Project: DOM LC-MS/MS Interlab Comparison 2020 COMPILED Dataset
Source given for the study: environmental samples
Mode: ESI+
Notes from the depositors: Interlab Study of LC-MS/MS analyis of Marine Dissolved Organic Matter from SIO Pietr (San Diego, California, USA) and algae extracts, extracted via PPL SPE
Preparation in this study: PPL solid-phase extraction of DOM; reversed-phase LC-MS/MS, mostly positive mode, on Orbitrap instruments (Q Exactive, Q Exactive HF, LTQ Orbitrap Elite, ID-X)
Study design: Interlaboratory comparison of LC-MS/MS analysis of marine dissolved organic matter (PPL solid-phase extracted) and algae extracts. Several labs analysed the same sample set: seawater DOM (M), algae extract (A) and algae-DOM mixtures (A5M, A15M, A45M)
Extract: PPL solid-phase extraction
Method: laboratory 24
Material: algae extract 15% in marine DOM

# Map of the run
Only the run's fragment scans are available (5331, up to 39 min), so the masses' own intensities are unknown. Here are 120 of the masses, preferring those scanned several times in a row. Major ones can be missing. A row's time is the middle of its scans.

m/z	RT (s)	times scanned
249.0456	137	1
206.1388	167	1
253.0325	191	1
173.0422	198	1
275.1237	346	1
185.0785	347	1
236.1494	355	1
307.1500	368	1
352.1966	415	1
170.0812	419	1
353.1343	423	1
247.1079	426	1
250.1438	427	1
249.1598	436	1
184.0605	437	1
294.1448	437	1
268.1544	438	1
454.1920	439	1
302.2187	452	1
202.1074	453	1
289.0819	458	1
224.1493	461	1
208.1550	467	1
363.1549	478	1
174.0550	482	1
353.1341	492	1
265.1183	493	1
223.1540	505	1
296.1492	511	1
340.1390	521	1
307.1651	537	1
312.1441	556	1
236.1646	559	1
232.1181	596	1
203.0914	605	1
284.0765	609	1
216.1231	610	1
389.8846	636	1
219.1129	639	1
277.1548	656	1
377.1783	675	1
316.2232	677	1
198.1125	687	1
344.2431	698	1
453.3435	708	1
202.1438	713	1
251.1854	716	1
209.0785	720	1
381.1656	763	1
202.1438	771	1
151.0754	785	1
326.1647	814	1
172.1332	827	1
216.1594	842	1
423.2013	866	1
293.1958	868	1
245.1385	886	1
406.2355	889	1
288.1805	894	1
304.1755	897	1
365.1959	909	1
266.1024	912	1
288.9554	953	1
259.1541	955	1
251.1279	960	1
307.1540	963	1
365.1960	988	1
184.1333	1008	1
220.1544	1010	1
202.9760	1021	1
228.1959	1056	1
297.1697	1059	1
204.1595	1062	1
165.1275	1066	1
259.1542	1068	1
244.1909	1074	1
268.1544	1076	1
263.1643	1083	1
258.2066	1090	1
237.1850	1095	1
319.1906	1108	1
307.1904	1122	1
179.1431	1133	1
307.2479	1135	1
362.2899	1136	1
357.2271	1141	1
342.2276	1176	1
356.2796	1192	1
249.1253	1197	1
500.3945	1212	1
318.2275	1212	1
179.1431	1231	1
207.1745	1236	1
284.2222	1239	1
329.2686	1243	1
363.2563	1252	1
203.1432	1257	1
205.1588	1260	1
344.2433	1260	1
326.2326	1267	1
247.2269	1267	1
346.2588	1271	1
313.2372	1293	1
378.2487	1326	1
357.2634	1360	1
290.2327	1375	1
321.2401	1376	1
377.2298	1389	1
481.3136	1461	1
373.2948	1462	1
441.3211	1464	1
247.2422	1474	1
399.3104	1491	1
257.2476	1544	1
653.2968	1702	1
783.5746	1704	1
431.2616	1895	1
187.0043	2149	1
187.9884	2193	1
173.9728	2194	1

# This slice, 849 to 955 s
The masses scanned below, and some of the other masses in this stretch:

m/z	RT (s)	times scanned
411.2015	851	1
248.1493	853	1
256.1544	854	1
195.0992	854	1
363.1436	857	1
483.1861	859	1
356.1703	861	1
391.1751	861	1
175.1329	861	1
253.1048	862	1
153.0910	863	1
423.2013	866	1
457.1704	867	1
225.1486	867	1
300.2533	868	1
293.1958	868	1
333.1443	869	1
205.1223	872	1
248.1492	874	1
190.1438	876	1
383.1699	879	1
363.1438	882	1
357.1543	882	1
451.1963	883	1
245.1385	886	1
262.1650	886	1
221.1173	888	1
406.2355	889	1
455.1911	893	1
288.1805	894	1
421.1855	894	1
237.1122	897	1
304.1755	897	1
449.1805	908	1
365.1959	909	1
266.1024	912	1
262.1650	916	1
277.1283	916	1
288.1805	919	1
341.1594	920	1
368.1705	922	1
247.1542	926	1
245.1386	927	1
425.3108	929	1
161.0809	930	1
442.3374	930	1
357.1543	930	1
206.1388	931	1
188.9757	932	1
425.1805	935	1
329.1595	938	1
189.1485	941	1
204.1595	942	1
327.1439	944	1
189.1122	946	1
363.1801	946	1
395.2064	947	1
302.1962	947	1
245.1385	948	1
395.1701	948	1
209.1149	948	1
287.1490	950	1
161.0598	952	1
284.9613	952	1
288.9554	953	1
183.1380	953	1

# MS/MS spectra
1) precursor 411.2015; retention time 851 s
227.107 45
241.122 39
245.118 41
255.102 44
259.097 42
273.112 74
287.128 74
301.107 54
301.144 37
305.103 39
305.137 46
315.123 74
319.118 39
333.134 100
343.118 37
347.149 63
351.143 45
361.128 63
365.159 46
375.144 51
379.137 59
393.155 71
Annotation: Likely formula C21H30O8 ([M+H]+, ion C21H31O8+).

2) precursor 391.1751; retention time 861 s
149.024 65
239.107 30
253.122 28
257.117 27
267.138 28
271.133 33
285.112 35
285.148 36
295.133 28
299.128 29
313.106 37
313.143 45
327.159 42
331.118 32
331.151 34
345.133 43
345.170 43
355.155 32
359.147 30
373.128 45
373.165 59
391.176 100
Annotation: Likely formula C21H26O7 ([M+H]+, ion C21H27O7+).
Candidates for C21H26O7 [M+H]+, with the chance of each:
COC1=CC(O)C2CC3OC(=O)CC4C(C)=C(OC)C(=O)C(C2(C)C1=O)C34C: 8%
Salvinorin B, COC(=O)C1CC(O)C(=O)C2C1(C)CCC1C(=O)OC(c3ccoc3)CC12C: 5%
COC(=O)C12C3=C(C(=O)C(O)(C(C)C)CC3=O)C(O)=CC1C(C)(C)CC1OC12: 5%
none of these: 82%
Assigned peaks:
391.176 C21H27O7+ (precursor)
373.165 C21H25O6+ (loss of H2O)
355.155 C21H23O5+ (loss of 2 H2O)
345.170 C20H25O5+ (loss of CH2O2)
345.133 C19H21O6+ (loss of C2H6O)
331.118 C18H19O6+ (loss of C3H8O)
327.159 C20H23O4+ (loss of CH2O2 + H2O)
313.143 C19H21O4+ (loss of C2H6O3)
299.128 C18H19O4+ (loss of C3H8O3)
295.133 C19H19O3+
285.148 C18H21O3+
285.112 C17H17O4+
271.133 C17H19O3+
267.138 C18H19O2+
257.117 C16H17O3+
253.122 C17H17O2+
239.107 C16H15O2+
149.024 C8H5O3+

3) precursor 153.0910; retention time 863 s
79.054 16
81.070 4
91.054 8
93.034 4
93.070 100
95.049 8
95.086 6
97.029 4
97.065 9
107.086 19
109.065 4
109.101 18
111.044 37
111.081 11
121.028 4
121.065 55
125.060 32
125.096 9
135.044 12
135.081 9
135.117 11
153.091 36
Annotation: Likely formula C9H12O2 ([M+H]+, ion C9H13O2+). A better scan would help confirm this.
Candidates for C9H12O2 [M+H]+, with the chance of each:
2-Propenyl 2,4-hexadienoate, C=CCOC(=O)C=CC=CC: 12%
none of these: 88%
Assigned peaks:
153.091 C9H13O2+ (precursor)
135.081 C9H11O+ (loss of H2O)
125.096 C8H13O+ (loss of CO)
125.060 C7H9O2+ (loss of C2H4)
121.065 C8H9O+ (loss of CH4O)
111.081 C7H11O+ (loss of C2H2O)
111.044 C6H7O2+ (loss of C3H6)
109.101 C8H13+ (loss of CO2)
107.086 C8H11+ (loss of CH2O2)
97.065 C6H9O+ (loss of C3H4O)
97.029 C5H5O2+ (loss of C4H8)
95.086 C7H11+ (loss of C2H2O2)
95.049 C6H7O+ (loss of C3H6O)
93.070 C7H9+ (loss of C2H4O2)
91.054 C7H7+ (loss of C2H6O2)
81.070 C6H9+ (loss of C3H4O2)
79.054 C6H7+ (loss of C3H6O2)

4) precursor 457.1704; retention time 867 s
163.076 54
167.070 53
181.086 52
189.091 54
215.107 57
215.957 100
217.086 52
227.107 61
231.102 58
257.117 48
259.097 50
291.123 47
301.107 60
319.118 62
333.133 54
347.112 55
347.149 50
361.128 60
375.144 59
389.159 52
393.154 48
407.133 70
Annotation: Best ion formula, uncertain: C21H29O11+.
Assigned peaks:
393.154 C20H25O8+ (loss of CH2O2 + H2O)
375.144 C20H23O7+
361.128 C19H21O7+
347.149 C19H23O6+
333.133 C18H21O6+
319.118 C17H19O6+
291.123 C16H19O5+
259.097 C15H15O4+
257.117 C16H17O3+
231.102 C14H15O3+
227.107 C15H15O2+
217.086 C13H13O3+
215.107 C14H15O2+
189.091 C12H13O2+
181.086 C10H13O3+
167.070 C9H11O3+
163.076 C10H11O2+

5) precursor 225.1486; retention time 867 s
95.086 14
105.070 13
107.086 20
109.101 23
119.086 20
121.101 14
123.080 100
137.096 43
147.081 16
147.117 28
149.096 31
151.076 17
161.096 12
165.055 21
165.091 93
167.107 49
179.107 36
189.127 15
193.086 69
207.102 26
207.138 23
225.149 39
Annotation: Likely formula C13H20O3 ([M+H]+, ion C13H21O3+).
Assigned peaks:
225.149 C13H21O3+ (precursor)
207.138 C13H19O2+ (loss of H2O)
189.127 C13H17O+ (loss of 2 H2O)
179.107 C11H15O2+ (loss of C2H6O)
167.107 C10H15O2+ (loss of C3H6O)
165.091 C10H13O2+ (loss of C3H8O)
161.096 C11H13O+
151.076 C9H11O2+ (loss of C4H10O)
149.096 C10H13O+ (loss of C3H8O2)
147.117 C11H15+ (loss of C2H6O3)
147.081 C10H11O+
137.096 C9H13O+ (loss of C4H8O2)
123.080 C8H11O+
121.101 C9H13+
119.086 C9H11+
109.101 C8H13+
107.086 C8H11+
105.070 C8H9+
95.086 C7H11+

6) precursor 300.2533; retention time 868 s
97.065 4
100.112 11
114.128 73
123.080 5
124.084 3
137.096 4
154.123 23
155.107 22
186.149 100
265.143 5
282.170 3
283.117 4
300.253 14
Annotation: Best ion formula, uncertain: C17H34NO3+.
Assigned peaks:
300.253 C17H34NO3+ (precursor)
186.149 C10H20NO2+
155.107 C9H15O2+
154.123 C9H16NO+
123.080 C8H11O+
114.128 C7H16N+
100.112 C6H14N+

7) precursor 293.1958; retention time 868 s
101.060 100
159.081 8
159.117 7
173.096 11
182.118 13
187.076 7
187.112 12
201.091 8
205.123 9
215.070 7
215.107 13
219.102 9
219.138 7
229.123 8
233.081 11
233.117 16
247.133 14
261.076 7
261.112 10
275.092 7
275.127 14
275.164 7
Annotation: Best ion formula, uncertain: C14H29O6+.

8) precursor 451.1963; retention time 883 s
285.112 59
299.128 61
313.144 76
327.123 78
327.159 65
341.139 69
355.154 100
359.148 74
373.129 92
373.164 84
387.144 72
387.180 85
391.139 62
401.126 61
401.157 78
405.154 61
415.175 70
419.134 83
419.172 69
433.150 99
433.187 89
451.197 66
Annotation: Likely formula C23H30O9 ([M+H]+, ion C23H31O9+).
Assigned peaks:
451.197 C23H31O9+ (precursor)
433.187 C23H29O8+ (loss of H2O)
415.175 C23H27O7+ (loss of 2 H2O)
405.154 C21H25O8+ (loss of C2H6O)
391.139 C20H23O8+ (loss of C3H8O)
387.180 C22H27O6+ (loss of CH2O2 + H2O)
387.144 C21H23O7+
373.164 C21H25O6+ (loss of C2H6O3)
373.129 C20H21O7+
355.154 C21H23O5+
341.139 C20H21O5+
327.159 C20H23O4+
313.144 C19H21O4+
299.128 C18H19O4+
285.112 C17H17O4+

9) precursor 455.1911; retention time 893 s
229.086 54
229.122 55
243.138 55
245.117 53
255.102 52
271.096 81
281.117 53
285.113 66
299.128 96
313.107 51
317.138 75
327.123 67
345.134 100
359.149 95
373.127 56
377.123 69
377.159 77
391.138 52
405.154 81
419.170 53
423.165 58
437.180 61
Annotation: Likely formula C22H30O10 ([M+H]+, ion C22H31O10+).
Assigned peaks:
437.180 C22H29O9+ (loss of H2O)
423.165 C21H27O9+ (loss of CH4O)
419.170 C22H27O8+ (loss of 2 H2O)
405.154 C21H25O8+
391.138 C20H23O8+
377.159 C20H25O7+ (loss of C2H6O3)
377.123 C19H21O8+
359.149 C20H23O6+
345.134 C19H21O6+
327.123 C19H19O5+
317.138 C18H21O5+
245.117 C15H17O3+
243.138 C16H19O2+
229.122 C15H17O2+
229.086 C14H13O3+

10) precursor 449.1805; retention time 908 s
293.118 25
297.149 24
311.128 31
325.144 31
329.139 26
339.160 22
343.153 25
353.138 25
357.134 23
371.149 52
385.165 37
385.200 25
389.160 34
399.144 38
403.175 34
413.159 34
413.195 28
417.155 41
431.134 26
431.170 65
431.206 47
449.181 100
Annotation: Likely formula C23H28O9 ([M+H]+, ion C23H29O9+).
Assigned peaks:
449.181 C23H29O9+ (precursor)
431.170 C23H27O8+ (loss of H2O)
417.155 C22H25O8+ (loss of CH4O)
413.159 C23H25O7+ (loss of 2 H2O)
403.175 C22H27O7+ (loss of CH2O2)
399.144 C22H23O7+
389.160 C21H25O7+ (loss of C2H4O2)
385.165 C22H25O6+ (loss of CH2O2 + H2O)
371.149 C21H23O6+ (loss of C2H6O3)
357.134 C20H21O6+ (loss of C3H8O3)
353.138 C21H21O5+
339.160 C21H23O4+
329.139 C19H21O5+
325.144 C20H21O4+
311.128 C19H19O4+
297.149 C19H21O3+

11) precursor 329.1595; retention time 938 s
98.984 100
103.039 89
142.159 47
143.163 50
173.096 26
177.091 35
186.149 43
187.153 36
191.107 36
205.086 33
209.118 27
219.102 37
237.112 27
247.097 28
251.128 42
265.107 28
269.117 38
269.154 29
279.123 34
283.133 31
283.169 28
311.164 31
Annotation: Ion formula C16H25O7+; adduct and structure open. This ion alone may not settle the call.
Assigned peaks:
279.123 C15H19O5+
265.107 C14H17O5+
251.128 C14H19O4+ (loss of C2H6O3)
247.097 C14H15O4+
237.112 C13H17O4+ (loss of C3H8O3)
219.102 C13H15O3+
209.118 C12H17O3+
191.107 C12H15O2+
177.091 C11H13O2+
173.096 C12H13O+
103.039 C4H7O3+

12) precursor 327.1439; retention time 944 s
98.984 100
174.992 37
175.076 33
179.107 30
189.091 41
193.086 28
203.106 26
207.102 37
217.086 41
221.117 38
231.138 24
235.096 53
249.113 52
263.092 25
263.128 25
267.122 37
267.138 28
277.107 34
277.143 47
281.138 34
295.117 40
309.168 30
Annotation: Likely formula C16H22O7 ([M+H]+, ion C16H23O7+).
Assigned peaks:
295.117 C15H19O6+ (loss of CH4O)
281.138 C15H21O5+ (loss of CH2O2)
277.107 C15H17O5+
267.122 C14H19O5+ (loss of C2H4O2)
263.128 C15H19O4+ (loss of CH2O2 + H2O)
263.092 C14H15O5+
249.113 C14H17O4+ (loss of C2H6O3)
235.096 C13H15O4+ (loss of C3H8O3)
231.138 C15H19O2+ (loss of CH4O5)
221.117 C13H17O3+
217.086 C13H13O3+
207.102 C12H15O3+
203.106 C13H15O2+
193.086 C11H13O3+
189.091 C12H13O2+
179.107 C11H15O2+
175.076 C11H11O2+

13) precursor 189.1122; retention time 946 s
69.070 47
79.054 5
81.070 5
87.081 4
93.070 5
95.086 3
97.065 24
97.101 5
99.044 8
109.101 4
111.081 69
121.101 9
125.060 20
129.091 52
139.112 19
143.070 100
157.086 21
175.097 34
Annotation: Ion formula C9H17O4+; adduct and structure open.
Assigned peaks:
175.097 C8H15O4+ (loss of CH2)
157.086 C8H13O3+ (loss of CH4O)
143.070 C7H11O3+ (loss of C2H6O)
129.091 C7H13O2+ (loss of C2H4O2)
125.060 C7H9O2+
111.081 C7H11O+ (loss of C2H6O3)
99.044 C5H7O2+ (loss of C4H10O2)
97.101 C7H13+ (loss of C2H4O4)
97.065 C6H9O+ (loss of C3H8O3)
93.070 C7H9+
81.070 C6H9+
79.054 C6H7+
69.070 C5H9+

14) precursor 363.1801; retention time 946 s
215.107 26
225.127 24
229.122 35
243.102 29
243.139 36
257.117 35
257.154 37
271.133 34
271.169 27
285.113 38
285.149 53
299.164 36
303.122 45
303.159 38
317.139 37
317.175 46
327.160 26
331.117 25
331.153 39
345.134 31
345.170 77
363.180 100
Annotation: Ion formula C20H27O6+; adduct and structure open.
Assigned peaks:
363.180 C20H27O6+ (precursor)
345.170 C20H25O5+ (loss of H2O)
327.160 C20H23O4+ (loss of 2 H2O)
317.175 C19H25O4+ (loss of CH2O2)
317.139 C18H21O5+ (loss of C2H6O)
303.159 C18H23O4+ (loss of C2H4O2)
303.122 C17H19O5+ (loss of C3H8O)
299.164 C19H23O3+ (loss of CH2O2 + H2O)
285.149 C18H21O3+ (loss of C2H6O3)
285.113 C17H17O4+
271.169 C18H23O2+ (loss of C2H4O4)
271.133 C17H19O3+ (loss of C3H8O3)
257.154 C17H21O2+
257.117 C16H17O3+
243.139 C16H19O2+
243.102 C15H15O3+
229.122 C15H17O2+
225.127 C16H17O+
215.107 C14H15O2+

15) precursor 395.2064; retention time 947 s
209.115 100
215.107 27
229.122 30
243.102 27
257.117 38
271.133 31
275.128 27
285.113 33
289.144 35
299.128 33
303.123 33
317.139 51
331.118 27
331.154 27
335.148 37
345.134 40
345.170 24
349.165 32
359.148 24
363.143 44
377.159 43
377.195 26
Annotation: Likely formula C21H30O7 ([M+H]+, ion C21H31O7+).
Assigned peaks:
377.195 C21H29O6+ (loss of H2O)
349.165 C19H25O6+ (loss of C2H6O)
345.170 C20H25O5+
335.148 C18H23O6+ (loss of C3H8O)
331.154 C19H23O5+
317.139 C18H21O5+
299.128 C18H19O4+
289.144 C17H21O4+
275.128 C16H19O4+
229.122 C15H17O2+
215.107 C14H15O2+

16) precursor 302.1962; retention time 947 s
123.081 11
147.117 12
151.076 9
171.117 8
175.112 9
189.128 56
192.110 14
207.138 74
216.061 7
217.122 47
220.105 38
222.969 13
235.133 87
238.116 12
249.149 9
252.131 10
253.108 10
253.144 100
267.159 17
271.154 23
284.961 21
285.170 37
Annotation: Likely formula C15H24O5 ([M+NH4]+, ion C15H28NO5+).
Assigned peaks:
285.170 C15H25O5+ (loss of NH3)
271.154 C14H23O5+ (loss of CH5N)
267.159 C15H23O4+ (loss of H2O + NH3)
253.144 C14H21O4+
249.149 C15H21O3+ (loss of 2 H2O + NH3)
235.133 C14H19O3+
217.122 C14H17O2+
207.138 C13H19O2+
189.128 C13H17O+
175.112 C12H15O+
171.117 C13H15+
151.076 C9H11O2+
147.117 C11H15+
123.081 C8H11O+

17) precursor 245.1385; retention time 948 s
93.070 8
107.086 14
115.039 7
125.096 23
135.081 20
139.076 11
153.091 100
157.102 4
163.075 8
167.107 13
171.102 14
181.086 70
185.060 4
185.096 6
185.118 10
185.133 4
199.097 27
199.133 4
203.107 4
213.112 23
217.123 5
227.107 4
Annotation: [M+H]+ of C12H20O5; a weak lead is dimethyl 4-oxodecanedioate, COC(=O)CCCCCC(=O)CCC(=O)OC or something close to it.
Candidates for C12H20O5 [M+H]+, with the chance of each:
dimethyl 4-oxodecanedioate, COC(=O)CCCCCC(=O)CCC(=O)OC: 38%
dimethyl 5-oxodecanedioate, COC(=O)CCCCC(=O)CCCC(=O)OC: 4%
dimethyl 2-(3-oxobutyl)hexanedioate, COC(=O)CCCC(CCC(C)=O)C(=O)OC: 3%
none of these: 55%
Assigned peaks:
213.112 C11H17O4+ (loss of CH4O)
199.133 C11H19O3+ (loss of CH2O2)
199.097 C10H15O4+ (loss of C2H6O)
185.118 C10H17O3+ (loss of C2H4O2)
181.086 C10H13O3+
171.102 C9H15O3+ (loss of C3H6O2)
167.107 C10H15O2+ (loss of C2H6O3)
163.075 C10H11O2+
153.091 C9H13O2+ (loss of C3H8O3)
139.076 C8H11O2+
135.081 C9H11O+
125.096 C8H13O+
115.039 C5H7O3+
107.086 C8H11+
93.070 C7H9+

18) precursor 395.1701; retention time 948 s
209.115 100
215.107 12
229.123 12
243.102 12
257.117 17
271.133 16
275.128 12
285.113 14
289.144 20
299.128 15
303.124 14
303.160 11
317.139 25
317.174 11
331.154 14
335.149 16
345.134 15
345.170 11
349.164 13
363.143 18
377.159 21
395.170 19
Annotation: Likely formula C20H26O8 ([M+H]+, ion C20H27O8+).
Candidates for C20H26O8 [M+H]+, with the chance of each:
COC(=O)C(C)C1OC(=O)C=C2C1C(O)C1OC(=O)C3(C)CCC(O)C2(C)C13: 15%
C=C1CC2OC(=O)C(C)C2C(CC(=O)O)(C(=O)OC)C1CCC(C)=CC(=O)O: 11%
none of these: 74%
Assigned peaks:
395.170 C20H27O8+ (precursor)
377.159 C20H25O7+ (loss of H2O)
363.143 C19H23O7+ (loss of CH4O)
345.134 C19H21O6+
335.149 C18H23O6+ (loss of C2H4O2)
331.154 C19H23O5+ (loss of CH2O2 + H2O)
317.174 C19H25O4+ (loss of CH2O4)
317.139 C18H21O5+ (loss of C2H6O3)
303.160 C18H23O4+ (loss of C2H4O4)
303.124 C17H19O5+ (loss of C3H8O3)
299.128 C18H19O4+
289.144 C17H21O4+
285.113 C17H17O4+
275.128 C16H19O4+
271.133 C17H19O3+
257.117 C16H17O3+
243.102 C15H15O3+
229.123 C15H17O2+
215.107 C14H15O2+

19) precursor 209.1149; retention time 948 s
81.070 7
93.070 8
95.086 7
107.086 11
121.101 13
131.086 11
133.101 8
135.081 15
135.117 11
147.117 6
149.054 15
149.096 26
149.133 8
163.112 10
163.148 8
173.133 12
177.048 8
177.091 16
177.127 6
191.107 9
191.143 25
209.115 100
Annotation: Likely formula C10H18O3 ([M+Na]+, ion C10H18NaO3+).
Assigned peaks:
209.115 C10H18NaO3+ (precursor)
149.096 C10H13O+
135.117 C10H15+
135.081 C9H11O+
133.101 C10H13+
131.086 C10H11+
121.101 C9H13+
107.086 C8H11+
95.086 C7H11+
93.070 C7H9+
81.070 C6H9+

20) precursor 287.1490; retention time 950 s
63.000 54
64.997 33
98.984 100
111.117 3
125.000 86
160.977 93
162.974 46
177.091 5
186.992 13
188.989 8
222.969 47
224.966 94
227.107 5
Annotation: Best ion formula, uncertain: C14H23O6+. A better scan would help confirm this. Some main peaks are unassigned, so the spectrum may be mixed.

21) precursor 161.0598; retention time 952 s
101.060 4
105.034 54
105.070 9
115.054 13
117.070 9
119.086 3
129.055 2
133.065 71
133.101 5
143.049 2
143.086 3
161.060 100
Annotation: [M+H-H2O]+ of C10H10O3, probably 3-Benzoylpropionic acid, O=C(O)CCC(=O)c1ccccc1.
Candidates for C10H10O3 [M+H-H2O]+, with the chance of each:
3-Benzoylpropionic acid, O=C(O)CCC(=O)c1ccccc1: 80%
none of these: 20%
Assigned peaks:
161.060 C10H9O2+ (precursor)
133.065 C9H9O+ (loss of CO)
117.070 C9H9+ (loss of CO2)
115.054 C9H7+ (loss of CH2O2)
105.070 C8H9+ (loss of C2O2)
105.034 C7H5O+ benzoyl

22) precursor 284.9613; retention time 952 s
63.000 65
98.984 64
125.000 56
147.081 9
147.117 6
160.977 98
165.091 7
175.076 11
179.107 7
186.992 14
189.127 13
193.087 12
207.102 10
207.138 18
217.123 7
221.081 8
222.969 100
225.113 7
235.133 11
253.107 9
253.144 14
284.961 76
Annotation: [M+H]+ of C6H12Cl3O4P, probably Tris(2-chloroethyl) phosphate, O=P(OCCCl)(OCCCl)OCCCl.
Candidates for C6H12Cl3O4P [M+H]+, with the chance of each:
Tris(2-chloroethyl) phosphate, O=P(OCCCl)(OCCCl)OCCCl: 72%
none of these: 28%

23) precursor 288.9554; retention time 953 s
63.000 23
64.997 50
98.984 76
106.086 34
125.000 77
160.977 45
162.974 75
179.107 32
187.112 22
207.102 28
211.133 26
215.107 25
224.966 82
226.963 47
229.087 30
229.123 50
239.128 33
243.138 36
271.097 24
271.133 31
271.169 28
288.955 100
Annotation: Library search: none. No confident formula.

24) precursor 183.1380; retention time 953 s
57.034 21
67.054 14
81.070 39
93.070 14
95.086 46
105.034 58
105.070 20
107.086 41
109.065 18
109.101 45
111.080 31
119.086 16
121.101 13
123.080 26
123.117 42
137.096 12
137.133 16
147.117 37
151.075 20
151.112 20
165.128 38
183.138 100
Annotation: Ion formula C11H19O2+; adduct and structure open.
Assigned peaks:
183.138 C11H19O2+ (precursor)
165.128 C11H17O+ (loss of H2O)
151.112 C10H15O+ (loss of CH4O)
147.117 C11H15+ (loss of 2 H2O)
137.133 C10H17+ (loss of CH2O2)
137.096 C9H13O+ (loss of C2H6O)
123.117 C9H15+ (loss of C2H4O2)
123.080 C8H11O+ (loss of C3H8O)
121.101 C9H13+ (loss of C2H6O2)
119.086 C9H11+
111.080 C7H11O+ (loss of C4H8O)
109.101 C8H13+ (loss of C3H6O2)
109.065 C7H9O+ (loss of C4H10O)
107.086 C8H11+ (loss of C3H8O2)
105.070 C8H9+
95.086 C7H11+ (loss of C4H8O2)
93.070 C7H9+ (loss of C4H10O2)
81.070 C6H9+
67.054 C5H7+
57.034 C3H5O+

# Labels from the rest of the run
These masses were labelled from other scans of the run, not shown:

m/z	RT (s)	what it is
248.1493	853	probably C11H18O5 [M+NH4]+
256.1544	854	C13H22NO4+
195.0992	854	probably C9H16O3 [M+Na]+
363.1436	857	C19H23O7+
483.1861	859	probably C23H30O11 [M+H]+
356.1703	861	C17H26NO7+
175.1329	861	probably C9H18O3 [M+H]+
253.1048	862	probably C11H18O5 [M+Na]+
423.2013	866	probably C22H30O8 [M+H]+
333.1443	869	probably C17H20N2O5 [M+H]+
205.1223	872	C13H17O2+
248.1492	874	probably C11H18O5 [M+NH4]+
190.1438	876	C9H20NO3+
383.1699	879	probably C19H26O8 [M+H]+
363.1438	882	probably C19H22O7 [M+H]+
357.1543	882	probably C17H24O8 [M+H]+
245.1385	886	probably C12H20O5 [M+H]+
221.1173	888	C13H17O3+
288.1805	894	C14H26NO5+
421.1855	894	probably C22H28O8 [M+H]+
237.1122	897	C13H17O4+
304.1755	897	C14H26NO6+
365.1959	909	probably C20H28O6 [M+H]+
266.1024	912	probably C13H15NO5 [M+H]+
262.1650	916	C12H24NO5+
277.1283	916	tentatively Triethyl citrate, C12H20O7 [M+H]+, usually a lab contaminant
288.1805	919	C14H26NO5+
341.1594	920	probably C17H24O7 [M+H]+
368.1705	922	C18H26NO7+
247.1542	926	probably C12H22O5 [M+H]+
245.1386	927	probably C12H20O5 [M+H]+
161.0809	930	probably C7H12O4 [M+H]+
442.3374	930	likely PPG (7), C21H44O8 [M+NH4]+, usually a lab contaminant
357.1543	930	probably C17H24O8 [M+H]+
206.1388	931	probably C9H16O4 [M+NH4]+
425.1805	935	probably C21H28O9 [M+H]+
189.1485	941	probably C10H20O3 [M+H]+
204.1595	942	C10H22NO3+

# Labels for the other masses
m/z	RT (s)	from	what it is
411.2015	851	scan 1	probably C21H30O8 [M+H]+
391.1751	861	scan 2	probably C21H26O7 [M+H]+
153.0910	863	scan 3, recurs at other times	probably C9H12O2 [M+H]+ (perhaps background, or a peak's tail)
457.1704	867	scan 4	tentatively C21H29O11+
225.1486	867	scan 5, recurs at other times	probably C13H20O3 [M+H]+ (perhaps background, or a peak's tail)
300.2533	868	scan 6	tentatively C17H34NO3+
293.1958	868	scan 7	tentatively C14H29O6+
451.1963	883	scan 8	probably C23H30O9 [M+H]+
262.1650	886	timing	probably [M+NH4]+ of the molecule that gives 245.1385 (C12H20O5)
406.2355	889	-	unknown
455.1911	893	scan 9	probably C22H30O10 [M+H]+
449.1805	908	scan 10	probably C23H28O9 [M+H]+
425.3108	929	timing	probably [M+H]+ of the molecule that gives 442.3374 (likely PPG (7)), usually a lab contaminant
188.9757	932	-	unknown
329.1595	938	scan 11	probably C16H25O7+
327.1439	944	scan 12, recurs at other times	probably C16H22O7 [M+H]+ (perhaps background, or a peak's tail)
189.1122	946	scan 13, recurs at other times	C9H17O4+ (perhaps background, or a peak's tail)
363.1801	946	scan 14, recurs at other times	C20H27O6+ (perhaps background, or a peak's tail)
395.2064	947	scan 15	probably C21H30O7 [M+H]+
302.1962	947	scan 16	probably C15H24O5 [M+NH4]+
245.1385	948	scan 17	tentatively dimethyl 4-oxodecanedioate or an isomer, C12H20O5 [M+H]+
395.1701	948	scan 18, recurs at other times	probably C20H26O8 [M+H]+ (perhaps background, or a peak's tail)
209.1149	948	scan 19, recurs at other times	probably C10H18O3 [M+Na]+ (perhaps background, or a peak's tail)
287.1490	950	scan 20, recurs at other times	tentatively C14H23O6+ (the spectrum may be mixed) (perhaps background, or a peak's tail)
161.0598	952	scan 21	likely 3-Benzoylpropionic acid, C10H10O3 [M+H-H2O]+
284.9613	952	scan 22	likely Tris(2-chloroethyl) phosphate, C6H12Cl3O4P [M+H]+, usually a lab contaminant
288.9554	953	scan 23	unknown
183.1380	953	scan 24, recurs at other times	C11H19O2+ (perhaps background, or a peak's tail)

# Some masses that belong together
- At 886 s, 2 masses probably come from one molecule, C12H20O5: 245.1385 [M+H]+ and 262.1650 [M+NH4]+.
- At 930 s, 2 masses probably come from one molecule, likely PPG (7) (C21H44O8), usually a lab contaminant: 442.3374 [M+NH4]+ and 425.3108 [M+H]+.